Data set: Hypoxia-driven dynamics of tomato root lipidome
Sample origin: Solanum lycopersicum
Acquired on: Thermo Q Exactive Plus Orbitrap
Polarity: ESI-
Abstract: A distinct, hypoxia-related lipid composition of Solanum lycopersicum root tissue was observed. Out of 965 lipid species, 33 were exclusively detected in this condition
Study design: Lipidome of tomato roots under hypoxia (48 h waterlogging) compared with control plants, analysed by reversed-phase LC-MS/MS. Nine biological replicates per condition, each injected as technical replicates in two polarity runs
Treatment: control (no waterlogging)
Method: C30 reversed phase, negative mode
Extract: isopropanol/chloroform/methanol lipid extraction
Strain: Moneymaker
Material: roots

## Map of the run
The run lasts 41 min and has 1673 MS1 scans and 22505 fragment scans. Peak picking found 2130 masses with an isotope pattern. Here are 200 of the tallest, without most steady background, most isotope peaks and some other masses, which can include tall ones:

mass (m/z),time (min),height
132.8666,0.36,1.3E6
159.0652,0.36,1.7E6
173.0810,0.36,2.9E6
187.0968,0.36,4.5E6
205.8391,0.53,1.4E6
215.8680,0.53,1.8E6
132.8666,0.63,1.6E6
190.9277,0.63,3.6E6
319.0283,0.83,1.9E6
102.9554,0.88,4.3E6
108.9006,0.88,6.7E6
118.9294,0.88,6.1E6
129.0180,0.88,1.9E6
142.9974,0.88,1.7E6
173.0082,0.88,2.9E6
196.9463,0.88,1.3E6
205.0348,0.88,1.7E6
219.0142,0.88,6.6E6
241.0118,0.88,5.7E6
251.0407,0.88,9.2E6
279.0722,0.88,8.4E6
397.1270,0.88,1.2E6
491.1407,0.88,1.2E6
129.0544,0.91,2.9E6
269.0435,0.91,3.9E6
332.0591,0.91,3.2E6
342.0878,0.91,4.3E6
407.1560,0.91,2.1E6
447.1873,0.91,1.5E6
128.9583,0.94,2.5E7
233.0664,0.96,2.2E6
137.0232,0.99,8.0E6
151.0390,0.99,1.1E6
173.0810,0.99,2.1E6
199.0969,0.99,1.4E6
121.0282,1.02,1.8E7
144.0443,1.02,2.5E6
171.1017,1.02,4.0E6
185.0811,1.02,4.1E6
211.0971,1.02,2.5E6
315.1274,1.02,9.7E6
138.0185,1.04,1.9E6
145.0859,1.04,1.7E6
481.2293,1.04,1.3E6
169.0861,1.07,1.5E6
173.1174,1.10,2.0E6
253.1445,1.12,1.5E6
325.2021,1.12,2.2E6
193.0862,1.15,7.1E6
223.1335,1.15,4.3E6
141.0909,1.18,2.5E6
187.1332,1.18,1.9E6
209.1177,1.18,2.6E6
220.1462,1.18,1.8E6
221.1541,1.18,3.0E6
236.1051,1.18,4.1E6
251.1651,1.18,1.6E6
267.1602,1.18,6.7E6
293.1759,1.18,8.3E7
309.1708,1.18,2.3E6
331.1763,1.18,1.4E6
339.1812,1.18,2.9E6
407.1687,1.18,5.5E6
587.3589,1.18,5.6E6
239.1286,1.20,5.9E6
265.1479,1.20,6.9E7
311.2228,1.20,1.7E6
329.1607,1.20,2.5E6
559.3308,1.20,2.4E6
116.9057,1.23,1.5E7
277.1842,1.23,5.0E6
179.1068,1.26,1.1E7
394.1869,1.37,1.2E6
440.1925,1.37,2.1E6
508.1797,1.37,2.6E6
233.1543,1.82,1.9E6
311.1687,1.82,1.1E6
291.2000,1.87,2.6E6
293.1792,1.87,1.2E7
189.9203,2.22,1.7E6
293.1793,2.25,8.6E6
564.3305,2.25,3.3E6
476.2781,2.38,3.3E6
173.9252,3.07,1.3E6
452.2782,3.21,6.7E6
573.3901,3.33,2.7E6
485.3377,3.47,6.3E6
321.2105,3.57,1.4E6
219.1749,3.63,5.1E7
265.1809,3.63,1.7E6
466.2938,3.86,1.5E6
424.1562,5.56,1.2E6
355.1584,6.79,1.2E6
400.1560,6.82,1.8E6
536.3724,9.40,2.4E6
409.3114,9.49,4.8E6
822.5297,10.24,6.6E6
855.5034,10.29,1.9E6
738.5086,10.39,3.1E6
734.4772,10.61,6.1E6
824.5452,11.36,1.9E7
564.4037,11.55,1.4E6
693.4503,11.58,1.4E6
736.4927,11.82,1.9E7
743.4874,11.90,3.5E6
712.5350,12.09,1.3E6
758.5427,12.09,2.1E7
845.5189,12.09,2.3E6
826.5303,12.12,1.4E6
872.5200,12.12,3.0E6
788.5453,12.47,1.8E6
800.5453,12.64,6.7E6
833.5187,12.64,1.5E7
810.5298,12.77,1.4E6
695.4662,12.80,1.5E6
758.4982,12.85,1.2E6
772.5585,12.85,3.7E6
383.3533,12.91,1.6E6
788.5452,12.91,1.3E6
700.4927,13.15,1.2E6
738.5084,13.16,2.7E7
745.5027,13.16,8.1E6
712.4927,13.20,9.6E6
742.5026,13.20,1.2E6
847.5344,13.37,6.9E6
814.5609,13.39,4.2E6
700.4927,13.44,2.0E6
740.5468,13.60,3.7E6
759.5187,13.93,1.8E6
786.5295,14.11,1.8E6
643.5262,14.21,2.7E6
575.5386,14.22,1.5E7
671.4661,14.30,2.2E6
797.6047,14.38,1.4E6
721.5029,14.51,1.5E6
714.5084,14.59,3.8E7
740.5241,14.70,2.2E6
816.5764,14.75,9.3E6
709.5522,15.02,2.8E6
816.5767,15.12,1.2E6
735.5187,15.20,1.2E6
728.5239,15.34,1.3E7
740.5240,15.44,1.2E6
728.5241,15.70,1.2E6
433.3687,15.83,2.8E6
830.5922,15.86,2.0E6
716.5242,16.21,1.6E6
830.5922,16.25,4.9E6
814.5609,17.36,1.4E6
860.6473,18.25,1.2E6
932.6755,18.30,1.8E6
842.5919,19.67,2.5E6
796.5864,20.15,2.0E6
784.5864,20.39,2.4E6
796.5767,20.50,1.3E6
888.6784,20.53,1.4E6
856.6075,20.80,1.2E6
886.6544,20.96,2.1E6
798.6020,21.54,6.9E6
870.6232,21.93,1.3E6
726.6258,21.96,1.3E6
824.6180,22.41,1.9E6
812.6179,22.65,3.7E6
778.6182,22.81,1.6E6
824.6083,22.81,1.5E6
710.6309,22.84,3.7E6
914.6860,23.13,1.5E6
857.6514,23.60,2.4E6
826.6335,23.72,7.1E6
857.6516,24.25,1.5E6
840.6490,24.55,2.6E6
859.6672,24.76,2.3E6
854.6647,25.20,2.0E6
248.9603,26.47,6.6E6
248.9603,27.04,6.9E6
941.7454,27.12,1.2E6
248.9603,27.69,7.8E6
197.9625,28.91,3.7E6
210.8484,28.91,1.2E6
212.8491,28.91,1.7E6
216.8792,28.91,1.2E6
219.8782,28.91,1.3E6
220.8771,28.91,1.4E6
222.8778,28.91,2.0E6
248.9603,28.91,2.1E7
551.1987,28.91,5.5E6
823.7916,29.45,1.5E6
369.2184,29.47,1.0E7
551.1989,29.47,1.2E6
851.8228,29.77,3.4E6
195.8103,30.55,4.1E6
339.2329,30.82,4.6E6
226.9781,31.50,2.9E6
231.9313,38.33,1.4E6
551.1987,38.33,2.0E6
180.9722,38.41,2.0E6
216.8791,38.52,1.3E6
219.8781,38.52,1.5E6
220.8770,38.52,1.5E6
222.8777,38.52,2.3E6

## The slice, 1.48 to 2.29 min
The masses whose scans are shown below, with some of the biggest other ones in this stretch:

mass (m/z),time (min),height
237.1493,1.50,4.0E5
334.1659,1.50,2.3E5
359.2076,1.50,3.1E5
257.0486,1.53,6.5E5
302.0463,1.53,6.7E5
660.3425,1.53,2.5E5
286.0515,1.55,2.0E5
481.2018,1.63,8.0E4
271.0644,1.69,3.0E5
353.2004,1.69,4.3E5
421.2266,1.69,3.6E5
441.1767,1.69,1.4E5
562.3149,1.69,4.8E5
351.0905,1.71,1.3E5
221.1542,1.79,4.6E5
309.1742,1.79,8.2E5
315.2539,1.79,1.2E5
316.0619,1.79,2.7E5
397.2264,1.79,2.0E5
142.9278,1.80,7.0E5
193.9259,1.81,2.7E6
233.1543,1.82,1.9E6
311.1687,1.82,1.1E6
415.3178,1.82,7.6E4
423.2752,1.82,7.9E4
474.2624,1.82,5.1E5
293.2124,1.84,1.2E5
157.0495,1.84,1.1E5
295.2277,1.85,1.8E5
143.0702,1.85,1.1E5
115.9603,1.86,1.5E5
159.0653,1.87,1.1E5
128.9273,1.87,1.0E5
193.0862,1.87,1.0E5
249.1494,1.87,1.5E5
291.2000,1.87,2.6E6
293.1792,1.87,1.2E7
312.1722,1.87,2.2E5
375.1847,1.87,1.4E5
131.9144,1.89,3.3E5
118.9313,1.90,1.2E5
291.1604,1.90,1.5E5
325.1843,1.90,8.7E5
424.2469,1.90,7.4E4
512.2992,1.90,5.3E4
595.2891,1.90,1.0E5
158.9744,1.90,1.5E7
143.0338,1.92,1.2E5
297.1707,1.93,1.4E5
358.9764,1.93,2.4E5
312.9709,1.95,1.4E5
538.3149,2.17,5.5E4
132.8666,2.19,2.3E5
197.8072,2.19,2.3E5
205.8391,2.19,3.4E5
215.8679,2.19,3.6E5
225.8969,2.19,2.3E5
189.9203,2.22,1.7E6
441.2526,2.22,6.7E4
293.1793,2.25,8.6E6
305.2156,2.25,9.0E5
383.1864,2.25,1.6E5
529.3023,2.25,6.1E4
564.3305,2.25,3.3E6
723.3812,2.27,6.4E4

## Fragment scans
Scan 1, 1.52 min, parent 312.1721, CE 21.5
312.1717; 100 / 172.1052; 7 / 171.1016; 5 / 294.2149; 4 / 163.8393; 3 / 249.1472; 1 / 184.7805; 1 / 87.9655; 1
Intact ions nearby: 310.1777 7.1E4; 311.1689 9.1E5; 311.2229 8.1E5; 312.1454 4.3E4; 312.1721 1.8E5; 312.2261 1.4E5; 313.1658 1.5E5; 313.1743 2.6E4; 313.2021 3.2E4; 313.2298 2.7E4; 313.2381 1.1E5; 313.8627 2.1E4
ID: Ion formula probably C17H27O3S-. What was isolated is the M+1 isotope of that ion. The spectrum may be mixed.

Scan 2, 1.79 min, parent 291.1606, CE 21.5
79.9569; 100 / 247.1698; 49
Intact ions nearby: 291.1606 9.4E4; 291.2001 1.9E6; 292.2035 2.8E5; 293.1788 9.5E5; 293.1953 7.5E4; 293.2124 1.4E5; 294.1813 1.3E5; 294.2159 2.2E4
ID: Ion formula probably C17H23O4-. A better scan would help confirm this. The spectrum may be mixed.

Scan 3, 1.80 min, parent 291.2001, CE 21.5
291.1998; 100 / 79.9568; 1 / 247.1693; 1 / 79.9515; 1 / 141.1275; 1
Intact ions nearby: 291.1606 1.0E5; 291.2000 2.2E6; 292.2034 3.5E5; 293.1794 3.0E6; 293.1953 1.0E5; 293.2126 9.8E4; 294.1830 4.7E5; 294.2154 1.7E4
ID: Ion formula probably C15H31O3S-. A better scan would help confirm this.
Peak assignments:
- 141.1275 C9H17O-
- 291.1998 C15H31O3S- (precursor)
Chance of each structure for C15H32O3S [M-H]-:
- pentadecane-1-sulfonic acid, CCCCCCCCCCCCCCCS(=O)(=O)O, p=16%
- pentadecane-5-sulfonic acid, CCCCCCCCCCC(CCCC)S(=O)(=O)O, p=3%
- pentadecane-4-sulfonic acid, CCCCCCCCCCCC(CCC)S(=O)(=O)O, p=3%
- something else, p=78%

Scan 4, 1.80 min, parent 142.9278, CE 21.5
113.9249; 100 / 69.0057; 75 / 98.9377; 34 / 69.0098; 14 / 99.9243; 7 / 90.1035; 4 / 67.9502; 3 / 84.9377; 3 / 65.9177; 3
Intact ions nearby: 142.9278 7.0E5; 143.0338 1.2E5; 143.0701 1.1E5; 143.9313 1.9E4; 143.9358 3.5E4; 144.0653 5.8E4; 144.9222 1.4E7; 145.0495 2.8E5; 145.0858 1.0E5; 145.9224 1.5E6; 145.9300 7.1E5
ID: Likely inorganic or metal-containing ion. A better scan would help confirm this.

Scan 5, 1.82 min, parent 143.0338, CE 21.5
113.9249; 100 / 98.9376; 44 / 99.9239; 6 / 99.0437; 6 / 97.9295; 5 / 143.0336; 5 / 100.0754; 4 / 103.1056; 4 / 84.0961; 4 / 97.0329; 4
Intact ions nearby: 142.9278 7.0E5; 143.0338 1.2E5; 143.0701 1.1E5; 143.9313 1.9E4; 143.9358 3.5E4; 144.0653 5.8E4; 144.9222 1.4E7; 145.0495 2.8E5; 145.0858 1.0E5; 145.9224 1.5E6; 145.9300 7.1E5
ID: Likely inorganic or metal-containing ion. The spectrum may be mixed.

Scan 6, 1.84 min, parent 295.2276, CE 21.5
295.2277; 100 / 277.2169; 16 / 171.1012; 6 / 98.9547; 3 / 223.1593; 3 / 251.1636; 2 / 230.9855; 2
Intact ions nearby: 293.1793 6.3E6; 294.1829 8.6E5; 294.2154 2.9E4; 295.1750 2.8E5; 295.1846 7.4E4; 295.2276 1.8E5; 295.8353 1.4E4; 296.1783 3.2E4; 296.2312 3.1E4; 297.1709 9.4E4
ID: The ion is C18H31O3-. A better scan would help confirm this. The spectrum may be mixed.
Peak assignments:
- 277.2169 C18H29O2-
- 295.2277 C18H31O3- (precursor)

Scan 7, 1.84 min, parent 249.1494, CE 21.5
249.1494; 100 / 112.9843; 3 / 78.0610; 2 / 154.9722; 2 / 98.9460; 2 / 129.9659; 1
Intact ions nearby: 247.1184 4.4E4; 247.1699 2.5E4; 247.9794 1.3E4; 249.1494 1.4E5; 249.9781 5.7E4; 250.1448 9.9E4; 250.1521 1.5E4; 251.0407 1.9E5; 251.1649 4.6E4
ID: Ion formula probably C15H21O3-. A better scan would help confirm this.

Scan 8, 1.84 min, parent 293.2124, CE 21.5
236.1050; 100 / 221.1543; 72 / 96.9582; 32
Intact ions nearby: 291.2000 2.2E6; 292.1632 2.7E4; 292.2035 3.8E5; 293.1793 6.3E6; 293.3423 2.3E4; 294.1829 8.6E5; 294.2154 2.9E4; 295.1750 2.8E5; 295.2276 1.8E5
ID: The ion is C18H29O3-. A better scan would help confirm this. The spectrum may be mixed.

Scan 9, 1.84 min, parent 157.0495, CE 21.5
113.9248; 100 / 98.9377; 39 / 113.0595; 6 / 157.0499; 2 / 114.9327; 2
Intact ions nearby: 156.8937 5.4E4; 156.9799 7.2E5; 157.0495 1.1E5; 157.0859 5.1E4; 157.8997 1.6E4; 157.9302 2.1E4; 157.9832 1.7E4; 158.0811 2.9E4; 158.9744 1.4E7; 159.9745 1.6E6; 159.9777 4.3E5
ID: Likely inorganic or metal-containing ion. The spectrum may be mixed.

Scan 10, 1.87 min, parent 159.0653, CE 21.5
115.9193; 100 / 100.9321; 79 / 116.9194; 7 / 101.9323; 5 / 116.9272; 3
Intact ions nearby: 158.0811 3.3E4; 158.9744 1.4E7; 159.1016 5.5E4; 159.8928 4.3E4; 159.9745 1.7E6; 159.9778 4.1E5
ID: Likely inorganic or metal-containing ion. The spectrum may be mixed.

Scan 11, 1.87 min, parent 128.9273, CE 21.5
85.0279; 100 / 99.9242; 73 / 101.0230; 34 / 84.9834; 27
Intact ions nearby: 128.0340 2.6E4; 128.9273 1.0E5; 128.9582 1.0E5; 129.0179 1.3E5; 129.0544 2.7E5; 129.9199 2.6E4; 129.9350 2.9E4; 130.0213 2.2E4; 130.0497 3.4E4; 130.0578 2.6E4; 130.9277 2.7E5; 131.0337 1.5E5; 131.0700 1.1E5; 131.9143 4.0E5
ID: Likely inorganic or metal-containing ion. A better scan would help confirm this. The spectrum may be mixed.

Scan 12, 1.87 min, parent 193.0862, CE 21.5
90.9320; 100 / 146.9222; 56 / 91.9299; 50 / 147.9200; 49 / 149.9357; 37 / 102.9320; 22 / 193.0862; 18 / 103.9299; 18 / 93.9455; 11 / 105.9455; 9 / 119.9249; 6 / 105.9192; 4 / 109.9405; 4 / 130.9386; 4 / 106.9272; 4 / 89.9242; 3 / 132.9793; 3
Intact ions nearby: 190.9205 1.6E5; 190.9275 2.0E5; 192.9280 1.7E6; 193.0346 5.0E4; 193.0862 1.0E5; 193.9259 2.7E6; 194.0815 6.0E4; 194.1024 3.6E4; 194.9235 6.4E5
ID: Likely inorganic or metal-containing ion. The spectrum may be mixed.

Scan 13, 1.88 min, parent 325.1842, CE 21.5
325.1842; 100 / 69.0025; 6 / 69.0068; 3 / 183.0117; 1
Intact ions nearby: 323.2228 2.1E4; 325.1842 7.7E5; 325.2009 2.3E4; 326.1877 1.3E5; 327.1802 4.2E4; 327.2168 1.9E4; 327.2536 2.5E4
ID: The ion is C18H29O3S-. A better scan would help confirm this.

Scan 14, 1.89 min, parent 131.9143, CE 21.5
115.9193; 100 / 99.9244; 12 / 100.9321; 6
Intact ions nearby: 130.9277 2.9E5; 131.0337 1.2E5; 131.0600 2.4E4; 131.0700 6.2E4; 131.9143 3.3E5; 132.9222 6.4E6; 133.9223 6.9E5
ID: Likely inorganic or metal-containing ion. A better scan would help confirm this.

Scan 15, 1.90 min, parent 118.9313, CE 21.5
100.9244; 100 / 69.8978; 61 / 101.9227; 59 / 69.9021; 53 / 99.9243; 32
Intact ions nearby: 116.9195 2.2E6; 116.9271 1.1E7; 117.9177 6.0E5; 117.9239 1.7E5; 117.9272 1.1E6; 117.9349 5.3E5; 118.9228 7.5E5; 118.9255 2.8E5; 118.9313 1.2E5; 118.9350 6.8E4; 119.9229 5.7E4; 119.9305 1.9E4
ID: Likely inorganic or metal-containing ion. The spectrum may be mixed.

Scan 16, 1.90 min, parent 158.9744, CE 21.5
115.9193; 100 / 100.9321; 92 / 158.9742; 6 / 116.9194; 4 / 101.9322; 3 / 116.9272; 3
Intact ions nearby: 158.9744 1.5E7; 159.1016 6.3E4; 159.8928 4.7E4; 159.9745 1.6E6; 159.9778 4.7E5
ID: Likely inorganic or metal-containing ion.

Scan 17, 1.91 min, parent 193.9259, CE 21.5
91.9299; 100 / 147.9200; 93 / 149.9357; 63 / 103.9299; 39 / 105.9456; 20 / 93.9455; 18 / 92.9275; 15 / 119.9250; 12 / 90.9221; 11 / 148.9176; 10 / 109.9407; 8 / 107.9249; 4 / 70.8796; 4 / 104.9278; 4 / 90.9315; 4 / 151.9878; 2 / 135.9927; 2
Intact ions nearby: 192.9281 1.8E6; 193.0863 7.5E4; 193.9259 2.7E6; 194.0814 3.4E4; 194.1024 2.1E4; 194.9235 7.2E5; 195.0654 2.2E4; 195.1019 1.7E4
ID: Likely inorganic or metal-containing ion.

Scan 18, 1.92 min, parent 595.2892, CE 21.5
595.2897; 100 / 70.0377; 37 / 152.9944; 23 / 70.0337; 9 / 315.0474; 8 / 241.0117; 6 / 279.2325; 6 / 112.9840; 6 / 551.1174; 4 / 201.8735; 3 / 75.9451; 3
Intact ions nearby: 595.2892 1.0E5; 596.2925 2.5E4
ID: LPI 18:2, C27H49O12P, [M-H]-; lysophosphatidylinositol by its class-specific fragments.
Peak assignments:
- 241.0117 C6H10O8P-
- 279.2325 C18H31O2-
- 595.2897 C27H48O12P- (precursor)

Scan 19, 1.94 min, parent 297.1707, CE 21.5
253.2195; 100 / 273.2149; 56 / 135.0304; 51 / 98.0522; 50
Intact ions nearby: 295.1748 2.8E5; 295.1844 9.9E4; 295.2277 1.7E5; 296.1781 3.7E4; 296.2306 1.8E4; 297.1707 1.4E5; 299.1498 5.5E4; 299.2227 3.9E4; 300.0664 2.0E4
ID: Ion formula probably C16H25O5-.

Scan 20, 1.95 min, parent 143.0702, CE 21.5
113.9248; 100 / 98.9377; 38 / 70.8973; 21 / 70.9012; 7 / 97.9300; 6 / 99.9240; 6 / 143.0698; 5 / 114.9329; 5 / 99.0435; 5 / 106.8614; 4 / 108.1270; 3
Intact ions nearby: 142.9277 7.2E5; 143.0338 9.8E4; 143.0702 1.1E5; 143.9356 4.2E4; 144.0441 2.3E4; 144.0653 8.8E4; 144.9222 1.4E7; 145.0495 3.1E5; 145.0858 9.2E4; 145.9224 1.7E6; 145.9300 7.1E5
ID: Likely inorganic or metal-containing ion. The spectrum may be mixed.

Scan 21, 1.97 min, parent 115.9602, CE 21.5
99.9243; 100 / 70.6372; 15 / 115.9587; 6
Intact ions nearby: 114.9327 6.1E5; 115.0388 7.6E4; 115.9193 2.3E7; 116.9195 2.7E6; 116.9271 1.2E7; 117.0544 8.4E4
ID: Likely inorganic or metal-containing ion. A better scan would help confirm this. The spectrum may be mixed.

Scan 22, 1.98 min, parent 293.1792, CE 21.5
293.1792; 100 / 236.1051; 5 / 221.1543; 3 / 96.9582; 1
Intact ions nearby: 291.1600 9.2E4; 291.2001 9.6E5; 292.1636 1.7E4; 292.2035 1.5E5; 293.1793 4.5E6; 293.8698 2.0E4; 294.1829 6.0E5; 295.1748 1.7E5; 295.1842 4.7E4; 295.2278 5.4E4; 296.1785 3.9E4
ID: Likely Myristyl sulfate, CCCCCCCCCCCCCCOS(=O)(=O)O or a close isomer (C14H30O4S, [M-H]-).

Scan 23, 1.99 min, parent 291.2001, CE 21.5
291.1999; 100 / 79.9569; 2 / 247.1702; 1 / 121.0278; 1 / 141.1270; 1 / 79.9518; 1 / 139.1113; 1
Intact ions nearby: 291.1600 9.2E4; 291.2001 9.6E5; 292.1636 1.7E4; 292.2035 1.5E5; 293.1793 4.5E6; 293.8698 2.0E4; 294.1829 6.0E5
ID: Ion formula probably C15H31O3S-.

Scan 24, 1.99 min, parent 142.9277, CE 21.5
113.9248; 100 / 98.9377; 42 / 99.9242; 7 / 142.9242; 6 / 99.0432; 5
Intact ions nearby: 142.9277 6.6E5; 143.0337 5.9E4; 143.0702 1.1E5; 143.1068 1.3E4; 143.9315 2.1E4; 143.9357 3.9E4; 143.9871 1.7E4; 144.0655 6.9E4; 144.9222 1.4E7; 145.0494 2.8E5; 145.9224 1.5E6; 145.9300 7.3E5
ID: Likely inorganic or metal-containing ion.

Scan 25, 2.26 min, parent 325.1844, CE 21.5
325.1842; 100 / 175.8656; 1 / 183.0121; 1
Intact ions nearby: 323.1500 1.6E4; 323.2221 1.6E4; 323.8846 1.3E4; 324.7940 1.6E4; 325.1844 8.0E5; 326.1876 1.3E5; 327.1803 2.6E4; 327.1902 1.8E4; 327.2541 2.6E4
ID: Likely formula C18H30O3S ([M-H]-, ion C18H29O3S-).

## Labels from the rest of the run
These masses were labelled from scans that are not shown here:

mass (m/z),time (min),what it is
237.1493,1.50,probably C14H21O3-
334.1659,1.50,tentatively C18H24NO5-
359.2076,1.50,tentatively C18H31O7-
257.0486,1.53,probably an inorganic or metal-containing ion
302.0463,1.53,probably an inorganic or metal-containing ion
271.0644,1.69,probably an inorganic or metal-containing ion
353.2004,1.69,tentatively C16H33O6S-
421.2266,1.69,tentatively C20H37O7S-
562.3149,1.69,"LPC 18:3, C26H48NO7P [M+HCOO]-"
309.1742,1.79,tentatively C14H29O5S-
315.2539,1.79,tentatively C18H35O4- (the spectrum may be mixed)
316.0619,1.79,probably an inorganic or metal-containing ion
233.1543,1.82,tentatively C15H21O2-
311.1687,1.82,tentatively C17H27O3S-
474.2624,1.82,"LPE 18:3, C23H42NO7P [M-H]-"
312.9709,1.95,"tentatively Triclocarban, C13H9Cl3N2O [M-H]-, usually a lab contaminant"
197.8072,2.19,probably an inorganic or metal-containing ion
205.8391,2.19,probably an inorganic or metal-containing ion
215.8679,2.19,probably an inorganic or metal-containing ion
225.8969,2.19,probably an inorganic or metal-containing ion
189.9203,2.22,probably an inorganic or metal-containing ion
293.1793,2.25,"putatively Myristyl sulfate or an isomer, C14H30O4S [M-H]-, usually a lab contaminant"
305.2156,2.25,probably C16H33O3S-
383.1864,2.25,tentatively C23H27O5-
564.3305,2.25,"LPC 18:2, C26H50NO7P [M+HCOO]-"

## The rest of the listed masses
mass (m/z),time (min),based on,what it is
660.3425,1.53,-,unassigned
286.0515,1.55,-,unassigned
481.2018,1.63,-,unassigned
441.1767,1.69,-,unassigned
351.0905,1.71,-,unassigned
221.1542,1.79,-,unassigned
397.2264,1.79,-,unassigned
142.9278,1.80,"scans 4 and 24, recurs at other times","probably an inorganic or metal-containing ion (perhaps background, or a peak's tail)"
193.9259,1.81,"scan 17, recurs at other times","probably an inorganic or metal-containing ion (perhaps background, or a peak's tail)"
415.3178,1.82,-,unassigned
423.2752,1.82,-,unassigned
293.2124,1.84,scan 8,probably C18H29O3- (the spectrum may be mixed)
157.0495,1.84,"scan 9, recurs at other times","probably an inorganic or metal-containing ion (perhaps background, or a peak's tail)"
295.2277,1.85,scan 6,probably C18H31O3- (the spectrum may be mixed)
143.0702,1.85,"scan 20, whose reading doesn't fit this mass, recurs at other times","unassigned (perhaps background, or a peak's tail)"
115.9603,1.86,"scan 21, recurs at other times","probably an inorganic or metal-containing ion (perhaps background, or a peak's tail)"
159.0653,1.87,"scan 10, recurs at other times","probably an inorganic or metal-containing ion (perhaps background, or a peak's tail)"
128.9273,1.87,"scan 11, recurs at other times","probably an inorganic or metal-containing ion (perhaps background, or a peak's tail)"
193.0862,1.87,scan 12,probably an inorganic or metal-containing ion
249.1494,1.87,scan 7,tentatively C15H21O3-
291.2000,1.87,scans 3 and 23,tentatively C15H31O3S-
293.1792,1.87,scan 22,"likely Myristyl sulfate or an isomer, C14H30O4S [M-H]-, usually a lab contaminant"
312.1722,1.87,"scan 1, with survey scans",probably an isotope peak of 309.1742
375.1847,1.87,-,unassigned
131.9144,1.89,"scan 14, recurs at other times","probably an inorganic or metal-containing ion (perhaps background, or a peak's tail)"
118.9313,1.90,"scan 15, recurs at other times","probably an inorganic or metal-containing ion (perhaps background, or a peak's tail)"
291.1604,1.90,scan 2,tentatively C17H23O4- (the spectrum may be mixed)
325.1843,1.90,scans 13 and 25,probably C18H30O3S [M-H]-
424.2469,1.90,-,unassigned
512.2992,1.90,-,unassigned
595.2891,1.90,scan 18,"LPI 18:2, C27H49O12P [M-H]-"
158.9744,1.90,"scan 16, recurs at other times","probably an inorganic or metal-containing ion (perhaps background, or a peak's tail)"
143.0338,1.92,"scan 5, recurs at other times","probably an inorganic or metal-containing ion (perhaps background, or a peak's tail)"
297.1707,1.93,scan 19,tentatively C16H25O5-
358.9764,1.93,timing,"probably [M+HCOO]- of the molecule that gives 312.9709 (tentatively Triclocarban), usually a lab contaminant"
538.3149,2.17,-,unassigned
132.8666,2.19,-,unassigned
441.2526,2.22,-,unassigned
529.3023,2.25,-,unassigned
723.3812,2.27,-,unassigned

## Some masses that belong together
- At 1.95 min, 2 masses probably come from one molecule, tentatively Triclocarban (C13H9Cl3N2O), usually a lab contaminant: 312.9709 [M-H]- and 358.9764 [M+HCOO]-.